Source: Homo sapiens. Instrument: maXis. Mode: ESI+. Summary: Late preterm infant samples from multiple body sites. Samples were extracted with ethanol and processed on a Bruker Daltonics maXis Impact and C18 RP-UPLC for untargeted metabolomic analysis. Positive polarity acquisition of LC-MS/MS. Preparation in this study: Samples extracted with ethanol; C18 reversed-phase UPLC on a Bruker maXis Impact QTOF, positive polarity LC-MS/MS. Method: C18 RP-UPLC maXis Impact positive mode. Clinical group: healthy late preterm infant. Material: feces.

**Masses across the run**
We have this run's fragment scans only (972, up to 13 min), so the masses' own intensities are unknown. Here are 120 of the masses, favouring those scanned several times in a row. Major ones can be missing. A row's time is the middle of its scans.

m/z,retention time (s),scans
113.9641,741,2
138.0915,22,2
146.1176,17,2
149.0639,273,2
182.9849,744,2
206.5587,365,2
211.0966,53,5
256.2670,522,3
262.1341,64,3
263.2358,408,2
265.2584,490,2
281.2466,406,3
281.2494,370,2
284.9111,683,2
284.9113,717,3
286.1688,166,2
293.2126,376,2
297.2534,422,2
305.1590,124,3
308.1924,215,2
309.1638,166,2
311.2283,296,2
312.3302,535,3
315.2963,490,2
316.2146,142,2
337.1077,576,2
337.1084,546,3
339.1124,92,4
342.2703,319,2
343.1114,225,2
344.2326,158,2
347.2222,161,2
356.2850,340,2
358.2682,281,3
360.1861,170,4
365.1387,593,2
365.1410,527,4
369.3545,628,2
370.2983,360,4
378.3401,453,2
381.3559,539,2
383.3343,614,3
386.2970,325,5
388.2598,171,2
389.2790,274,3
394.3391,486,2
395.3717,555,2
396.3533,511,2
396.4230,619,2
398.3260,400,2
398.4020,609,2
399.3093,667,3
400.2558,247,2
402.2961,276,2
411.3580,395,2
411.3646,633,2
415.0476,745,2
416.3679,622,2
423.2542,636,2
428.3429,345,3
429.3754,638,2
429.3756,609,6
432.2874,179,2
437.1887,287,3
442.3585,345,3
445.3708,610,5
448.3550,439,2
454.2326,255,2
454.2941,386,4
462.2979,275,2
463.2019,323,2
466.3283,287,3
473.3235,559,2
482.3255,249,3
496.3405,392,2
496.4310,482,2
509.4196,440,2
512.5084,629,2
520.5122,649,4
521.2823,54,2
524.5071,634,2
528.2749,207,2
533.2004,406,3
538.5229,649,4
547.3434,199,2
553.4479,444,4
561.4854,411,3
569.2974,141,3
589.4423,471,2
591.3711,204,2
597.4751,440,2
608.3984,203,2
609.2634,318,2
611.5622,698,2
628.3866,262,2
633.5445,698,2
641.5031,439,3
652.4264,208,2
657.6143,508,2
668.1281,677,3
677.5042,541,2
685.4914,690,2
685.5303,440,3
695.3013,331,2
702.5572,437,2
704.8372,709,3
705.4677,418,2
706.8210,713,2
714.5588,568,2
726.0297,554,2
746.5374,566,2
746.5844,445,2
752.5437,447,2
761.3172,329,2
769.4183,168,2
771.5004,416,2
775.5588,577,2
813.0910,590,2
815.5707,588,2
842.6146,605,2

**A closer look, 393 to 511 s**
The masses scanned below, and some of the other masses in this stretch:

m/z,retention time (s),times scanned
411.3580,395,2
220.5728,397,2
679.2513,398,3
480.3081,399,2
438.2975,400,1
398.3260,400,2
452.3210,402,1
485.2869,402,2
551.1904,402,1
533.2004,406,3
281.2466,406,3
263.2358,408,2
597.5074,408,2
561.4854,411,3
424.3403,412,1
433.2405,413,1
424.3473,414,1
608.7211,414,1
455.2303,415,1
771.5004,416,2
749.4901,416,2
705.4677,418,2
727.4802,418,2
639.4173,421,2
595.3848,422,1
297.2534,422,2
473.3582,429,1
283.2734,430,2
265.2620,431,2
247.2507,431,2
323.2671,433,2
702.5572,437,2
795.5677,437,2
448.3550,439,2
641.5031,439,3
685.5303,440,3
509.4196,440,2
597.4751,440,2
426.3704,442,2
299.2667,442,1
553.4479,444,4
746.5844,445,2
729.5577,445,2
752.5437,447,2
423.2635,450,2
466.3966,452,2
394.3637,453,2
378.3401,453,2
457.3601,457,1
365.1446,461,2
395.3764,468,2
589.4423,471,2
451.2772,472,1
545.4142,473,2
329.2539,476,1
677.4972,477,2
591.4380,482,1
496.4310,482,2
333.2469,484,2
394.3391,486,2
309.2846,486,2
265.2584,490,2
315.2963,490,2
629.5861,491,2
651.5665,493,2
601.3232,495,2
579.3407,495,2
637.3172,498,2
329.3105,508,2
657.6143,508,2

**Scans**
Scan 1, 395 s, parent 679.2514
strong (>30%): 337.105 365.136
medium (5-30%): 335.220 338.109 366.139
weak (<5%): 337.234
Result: Best ion formula, uncertain: C38H40NaO10+. This ion alone may not settle the call.

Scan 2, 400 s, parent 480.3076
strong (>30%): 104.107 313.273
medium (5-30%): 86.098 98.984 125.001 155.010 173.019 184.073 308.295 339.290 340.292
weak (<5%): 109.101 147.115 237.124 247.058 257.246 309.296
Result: Ion formula C23H47NO7P+; adduct and structure open. Class: Glycerophospholipids. This scan alone may not settle the call.
Peaks:
  339.290 C21H39O3+
  313.273 C19H37O3+
  308.295 C20H38NO+
  237.124 C10H22O4P+
  184.073 C5H15NO4P+
  155.010 C3H8O5P+
  125.001 C2H6O4P+
  109.101 C8H13+
  104.107 C5H14NO+
  98.984 H4O4P+
  86.098 C5H12N+

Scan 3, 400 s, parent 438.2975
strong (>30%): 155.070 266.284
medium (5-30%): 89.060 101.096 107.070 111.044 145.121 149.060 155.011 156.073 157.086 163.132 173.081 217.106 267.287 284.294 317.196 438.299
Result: Tentatively the lipid LPE O-16:1 (C21H44NO6P, [M+H]+).
Peaks:
  438.299 C21H45NO6P+ (precursor)
  284.294 C18H38NO+
  266.284 C18H36N+
  163.132 C8H19O3+
  157.086 C8H13O3+
  155.070 C8H11O3+
  155.011 C3H8O5P+
  149.060 C9H9O2+
  145.121 C8H17O2+
  111.044 C6H7O2+
  107.070 C4H11O3+
  101.096 C6H13O+

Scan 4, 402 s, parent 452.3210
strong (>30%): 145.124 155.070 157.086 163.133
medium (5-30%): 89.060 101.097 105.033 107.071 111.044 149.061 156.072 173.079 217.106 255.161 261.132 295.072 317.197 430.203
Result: Tentatively Bis[2-(2-butoxyethoxy)ethyl] hexandioate, CCCCOCCOCCOC(=O)CCCCC(=O)OCCOCCOCCCC (C22H42O8, [M+NH4]+).
Structure candidates for C22H42O8 [M+NH4]+, most likely first:
  Bis[2-(2-butoxyethoxy)ethyl] hexandioate, CCCCOCCOCCOC(=O)CCCCC(=O)OCCOCCOCCCC (65%)
  bis[2-[2-(2-methylpropoxy)ethoxy]ethyl] hexanedioate, CC(C)COCCOCCOC(=O)CCCCC(=O)OCCOCCOCC(C)C (5%)
  not listed (30%)
Peaks:
  217.106 C10H17O5+
  163.133 C8H19O3+
  157.086 C8H13O3+
  155.070 C8H11O3+
  149.061 C9H9O2+
  145.124 C8H17O2+
  111.044 C6H7O2+
  107.071 C4H11O3+
  105.033 C7H5O+
  101.097 C6H13O+
  89.060 C4H9O2+

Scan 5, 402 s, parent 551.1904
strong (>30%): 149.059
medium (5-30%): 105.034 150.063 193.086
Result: Best ion formula, uncertain: C30H31O10+. This scan alone may not settle the call.
Peaks:
  193.086 C11H13O3+
  149.059 C9H9O2+
  105.034 C7H5O+

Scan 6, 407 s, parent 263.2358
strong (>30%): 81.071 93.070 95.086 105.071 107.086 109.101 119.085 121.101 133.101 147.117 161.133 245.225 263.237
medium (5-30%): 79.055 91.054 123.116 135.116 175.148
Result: Ion formula C18H31O+; adduct and structure open.
Peaks:
  263.237 C18H31O+ (precursor)
  245.225 C18H29+
  175.148 C13H19+
  161.133 C12H17+
  147.117 C11H15+
  135.116 C10H15+
  133.101 C10H13+
  123.116 C9H15+
  121.101 C9H13+
  119.085 C9H11+
  109.101 C8H13+
  107.086 C8H11+
  105.071 C8H9+
  95.086 C7H11+
  93.070 C7H9+
  91.054 C7H7+
  81.071 C6H9+
  79.055 C6H7+

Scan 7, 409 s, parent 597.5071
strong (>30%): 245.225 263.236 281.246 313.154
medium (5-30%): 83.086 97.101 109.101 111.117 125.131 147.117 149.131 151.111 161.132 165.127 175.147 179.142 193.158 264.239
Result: Ion formula C36H69O6+; adduct and structure open. Class: Fatty Acyls.
Peaks:
  281.246 C18H33O2+
  263.236 C18H31O+
  245.225 C18H29+
  193.158 C13H21O+
  179.142 C12H19O+
  175.147 C13H19+
  165.127 C11H17O+
  161.132 C12H17+
  151.111 C10H15O+
  147.117 C11H15+
  125.131 C9H17+
  111.117 C8H15+
  109.101 C8H13+
  97.101 C7H13+
  83.086 C6H11+

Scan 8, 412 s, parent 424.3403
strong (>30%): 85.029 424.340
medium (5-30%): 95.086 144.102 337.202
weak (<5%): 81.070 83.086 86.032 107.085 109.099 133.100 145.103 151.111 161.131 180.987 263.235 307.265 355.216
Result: Ion formula C25H46NO4+; adduct and structure open. Class: Fatty Acyls. This scan alone may not settle the call.
Peaks:
  424.340 C25H46NO4+ (precursor)
  307.265 C20H35O2+
  144.102 C7H14NO2+
  133.100 C10H13+
  107.085 C8H11+
  95.086 C7H11+
  85.029 C4H5O2+
  83.086 C6H11+
  81.070 C6H9+

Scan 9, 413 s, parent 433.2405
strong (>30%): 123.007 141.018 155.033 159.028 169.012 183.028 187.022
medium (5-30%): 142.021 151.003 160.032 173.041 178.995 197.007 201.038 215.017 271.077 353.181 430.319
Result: Likely formula C21H36O9 ([M+H]+, ion C21H37O9+).
Peaks:
  353.181 C15H29O9+
  197.007 C8H5O6+
  183.028 C8H7O5+
  169.012 C7H5O5+
  159.028 C6H7O5+
  155.033 C7H7O4+
  141.018 C6H5O4+

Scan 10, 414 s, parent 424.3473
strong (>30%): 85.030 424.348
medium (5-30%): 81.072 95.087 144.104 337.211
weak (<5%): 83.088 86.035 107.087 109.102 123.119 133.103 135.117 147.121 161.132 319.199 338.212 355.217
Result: Ion formula C25H46NO4+; adduct and structure open. Class: Fatty Acyls. This scan alone may not settle the call.
Peaks:
  424.348 C25H46NO4+ (precursor)
  144.104 C7H14NO2+
  133.103 C10H13+
  123.119 C9H15+
  95.087 C7H11+
  85.030 C4H5O2+

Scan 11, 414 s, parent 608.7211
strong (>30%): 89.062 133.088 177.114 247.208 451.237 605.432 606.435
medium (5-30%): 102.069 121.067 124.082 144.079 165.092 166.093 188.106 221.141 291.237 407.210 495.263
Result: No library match. No formula scored well. By mass alone: 89.062 C4H9O2+. Often a marker: 89.062 (polyethylene glycol unit); isomers are possible.

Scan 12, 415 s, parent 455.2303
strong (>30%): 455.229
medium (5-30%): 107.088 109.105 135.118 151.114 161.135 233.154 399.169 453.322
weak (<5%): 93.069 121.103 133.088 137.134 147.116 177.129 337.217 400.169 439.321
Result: Likely formula C21H36O9 ([M+Na]+, ion C21H36NaO9+). This ion alone may not settle the call.
Peaks:
  455.229 C21H36NaO9+ (precursor)
  399.169 C17H28NaO9+
  177.129 C12H17O+
  161.135 C12H17+
  137.134 C10H17+
  135.118 C10H15+
  133.088 C6H13O3+
  121.103 C9H13+

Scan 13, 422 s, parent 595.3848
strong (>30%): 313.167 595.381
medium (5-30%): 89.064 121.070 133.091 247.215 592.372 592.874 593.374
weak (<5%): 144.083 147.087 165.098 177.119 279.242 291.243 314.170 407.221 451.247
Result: Best ion formula, uncertain: C31H56NaO9+. This scan alone may not settle the call.

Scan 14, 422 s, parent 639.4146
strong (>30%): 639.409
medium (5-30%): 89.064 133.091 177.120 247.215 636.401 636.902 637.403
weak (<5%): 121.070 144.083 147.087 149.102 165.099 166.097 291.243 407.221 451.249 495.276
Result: Best ion formula, uncertain: C33H60NaO10+. This scan alone may not settle the call.

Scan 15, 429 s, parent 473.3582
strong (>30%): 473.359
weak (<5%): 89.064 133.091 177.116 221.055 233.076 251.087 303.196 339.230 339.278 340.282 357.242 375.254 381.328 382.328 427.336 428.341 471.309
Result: Best ion formula, uncertain: C30H49O4+. This scan alone may not settle the call.

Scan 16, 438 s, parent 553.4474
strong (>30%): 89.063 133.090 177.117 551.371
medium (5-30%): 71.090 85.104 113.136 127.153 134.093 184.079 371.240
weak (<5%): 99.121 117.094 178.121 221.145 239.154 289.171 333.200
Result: Best ion formula, uncertain: C28H61N2O8+. This ion alone may not settle the call.

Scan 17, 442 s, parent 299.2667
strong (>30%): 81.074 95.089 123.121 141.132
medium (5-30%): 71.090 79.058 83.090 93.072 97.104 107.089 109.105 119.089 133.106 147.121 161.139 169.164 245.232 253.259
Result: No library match. No formula scored well. Neutral losses: CH2O2 to 253.259.

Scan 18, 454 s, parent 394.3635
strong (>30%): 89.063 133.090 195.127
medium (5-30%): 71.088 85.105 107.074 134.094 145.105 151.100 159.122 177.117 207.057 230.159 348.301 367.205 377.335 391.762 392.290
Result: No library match. No formula scored well. Neutral losses: NH3 to 377.335.

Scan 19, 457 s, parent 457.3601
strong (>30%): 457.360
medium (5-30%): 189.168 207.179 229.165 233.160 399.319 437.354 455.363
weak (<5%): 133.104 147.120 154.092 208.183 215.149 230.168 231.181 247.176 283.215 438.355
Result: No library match. No formula scored well. Neutral losses: HF to 437.354.

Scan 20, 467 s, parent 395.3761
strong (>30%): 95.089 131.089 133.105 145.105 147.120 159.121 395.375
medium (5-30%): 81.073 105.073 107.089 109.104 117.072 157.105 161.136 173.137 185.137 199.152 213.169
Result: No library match. No formula scored well.

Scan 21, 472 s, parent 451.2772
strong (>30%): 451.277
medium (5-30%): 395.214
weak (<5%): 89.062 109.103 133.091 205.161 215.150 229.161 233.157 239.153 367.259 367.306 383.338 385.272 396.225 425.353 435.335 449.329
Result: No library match. No formula scored well. Neutral losses: C4H8 to 395.214. By mass alone: 109.103 C8H13+, 89.062 C4H9O2+. Often a marker: 89.062 (polyethylene glycol unit); isomers are possible.

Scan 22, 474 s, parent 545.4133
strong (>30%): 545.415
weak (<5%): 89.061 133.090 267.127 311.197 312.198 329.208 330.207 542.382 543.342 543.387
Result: Best ion formula, uncertain: C32H58NaO5+. This ion alone may not settle the call.

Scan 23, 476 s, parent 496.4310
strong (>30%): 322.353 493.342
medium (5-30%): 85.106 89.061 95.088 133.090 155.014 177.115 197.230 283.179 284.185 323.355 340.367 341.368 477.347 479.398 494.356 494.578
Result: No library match. No formula scored well. By mass alone: 95.088 C7H11+, 89.061 C4H9O2+. Often a marker: 89.061 (polyethylene glycol unit); isomers are possible.

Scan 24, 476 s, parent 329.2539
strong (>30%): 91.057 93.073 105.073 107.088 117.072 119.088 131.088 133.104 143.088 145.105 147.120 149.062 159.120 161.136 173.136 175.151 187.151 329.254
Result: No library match. No formula scored well. By mass alone: 107.088 C8H11+.

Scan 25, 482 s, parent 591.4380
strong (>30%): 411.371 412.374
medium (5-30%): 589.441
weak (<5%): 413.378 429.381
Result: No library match. Ranked ion formulas (unconfirmed): C34H59N2O6+, score 0.08.

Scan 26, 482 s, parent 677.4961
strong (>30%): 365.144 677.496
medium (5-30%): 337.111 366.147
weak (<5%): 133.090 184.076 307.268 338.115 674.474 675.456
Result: Best ion formula, uncertain: C38H70NaO8+. This ion alone may not settle the call.

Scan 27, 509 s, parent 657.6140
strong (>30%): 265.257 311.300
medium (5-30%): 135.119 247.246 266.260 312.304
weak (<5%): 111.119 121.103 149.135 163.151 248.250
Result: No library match. Ranked ion formulas (unconfirmed): C39H81N2O5+, score 0.29; C44H81O3+, score 0.14. By mass alone: 135.119 C10H15+.

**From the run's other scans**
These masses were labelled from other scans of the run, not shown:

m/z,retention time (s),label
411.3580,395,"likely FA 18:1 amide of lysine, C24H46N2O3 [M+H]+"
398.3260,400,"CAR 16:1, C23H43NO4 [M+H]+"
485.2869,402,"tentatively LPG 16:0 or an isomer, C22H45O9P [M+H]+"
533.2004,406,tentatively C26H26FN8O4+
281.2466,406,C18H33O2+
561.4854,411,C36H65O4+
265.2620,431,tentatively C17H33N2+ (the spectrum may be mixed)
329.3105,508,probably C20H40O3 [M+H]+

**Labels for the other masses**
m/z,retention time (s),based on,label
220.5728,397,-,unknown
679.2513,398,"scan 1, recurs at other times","tentatively C38H40NaO10+ (perhaps background, or a peak's tail)"
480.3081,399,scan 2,probably C23H47NO7P+
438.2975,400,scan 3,"tentatively LPE O-16:1, C21H44NO6P [M+H]+"
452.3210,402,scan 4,"tentatively Bis[2-(2-butoxyethoxy)ethyl] hexandioate, C22H42O8 [M+NH4]+, usually a lab contaminant"
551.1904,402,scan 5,tentatively C30H31O10+
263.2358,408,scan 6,C18H31O+
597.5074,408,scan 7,C36H69O6+
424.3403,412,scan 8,probably C25H46NO4+
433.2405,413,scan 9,probably C21H36O9 [M+H]+
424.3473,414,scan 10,probably C25H46NO4+
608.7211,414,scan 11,unknown
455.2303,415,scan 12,probably C21H36O9 [M+Na]+
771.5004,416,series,"probably a PEG-type polymer or detergent, one of a series with steps of C2H4O"
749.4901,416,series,"probably a PEG-type polymer or detergent, one of a series with steps of C2H4O"
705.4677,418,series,"probably a PEG-type polymer or detergent, one of a series with steps of C2H4O"
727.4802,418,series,"probably a PEG-type polymer or detergent, one of a series with steps of C2H4O"
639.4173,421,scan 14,tentatively C33H60NaO10+
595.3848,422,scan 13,tentatively C31H56NaO9+
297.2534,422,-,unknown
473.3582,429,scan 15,tentatively C30H49O4+
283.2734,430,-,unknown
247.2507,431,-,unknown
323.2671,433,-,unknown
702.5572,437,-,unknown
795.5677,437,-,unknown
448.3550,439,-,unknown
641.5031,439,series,"probably a PEG-type polymer or detergent, one of a series with steps of C2H4O"
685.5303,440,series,"probably a PEG-type polymer or detergent, one of a series with steps of C2H4O"
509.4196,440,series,"probably a PEG-type polymer or detergent, one of a series with steps of C2H4O"
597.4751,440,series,"probably a PEG-type polymer or detergent, one of a series with steps of C2H4O"
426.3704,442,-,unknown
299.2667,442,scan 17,unknown
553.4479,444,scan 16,tentatively C28H61N2O8+
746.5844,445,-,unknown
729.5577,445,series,"probably a PEG-type polymer or detergent, one of a series with steps of C2H4O"
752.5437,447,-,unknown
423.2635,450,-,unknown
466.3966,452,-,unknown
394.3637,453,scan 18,unknown
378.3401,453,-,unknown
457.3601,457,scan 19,unknown
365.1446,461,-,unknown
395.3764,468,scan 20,unknown
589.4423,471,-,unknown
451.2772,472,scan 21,unknown
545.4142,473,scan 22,tentatively C32H58NaO5+
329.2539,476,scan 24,unknown
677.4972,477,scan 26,tentatively C38H70NaO8+
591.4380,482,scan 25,unknown
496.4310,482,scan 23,unknown
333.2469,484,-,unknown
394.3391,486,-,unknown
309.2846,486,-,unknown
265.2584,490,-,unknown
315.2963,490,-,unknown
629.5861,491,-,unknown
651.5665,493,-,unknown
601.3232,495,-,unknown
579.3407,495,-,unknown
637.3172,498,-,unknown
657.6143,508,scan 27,unknown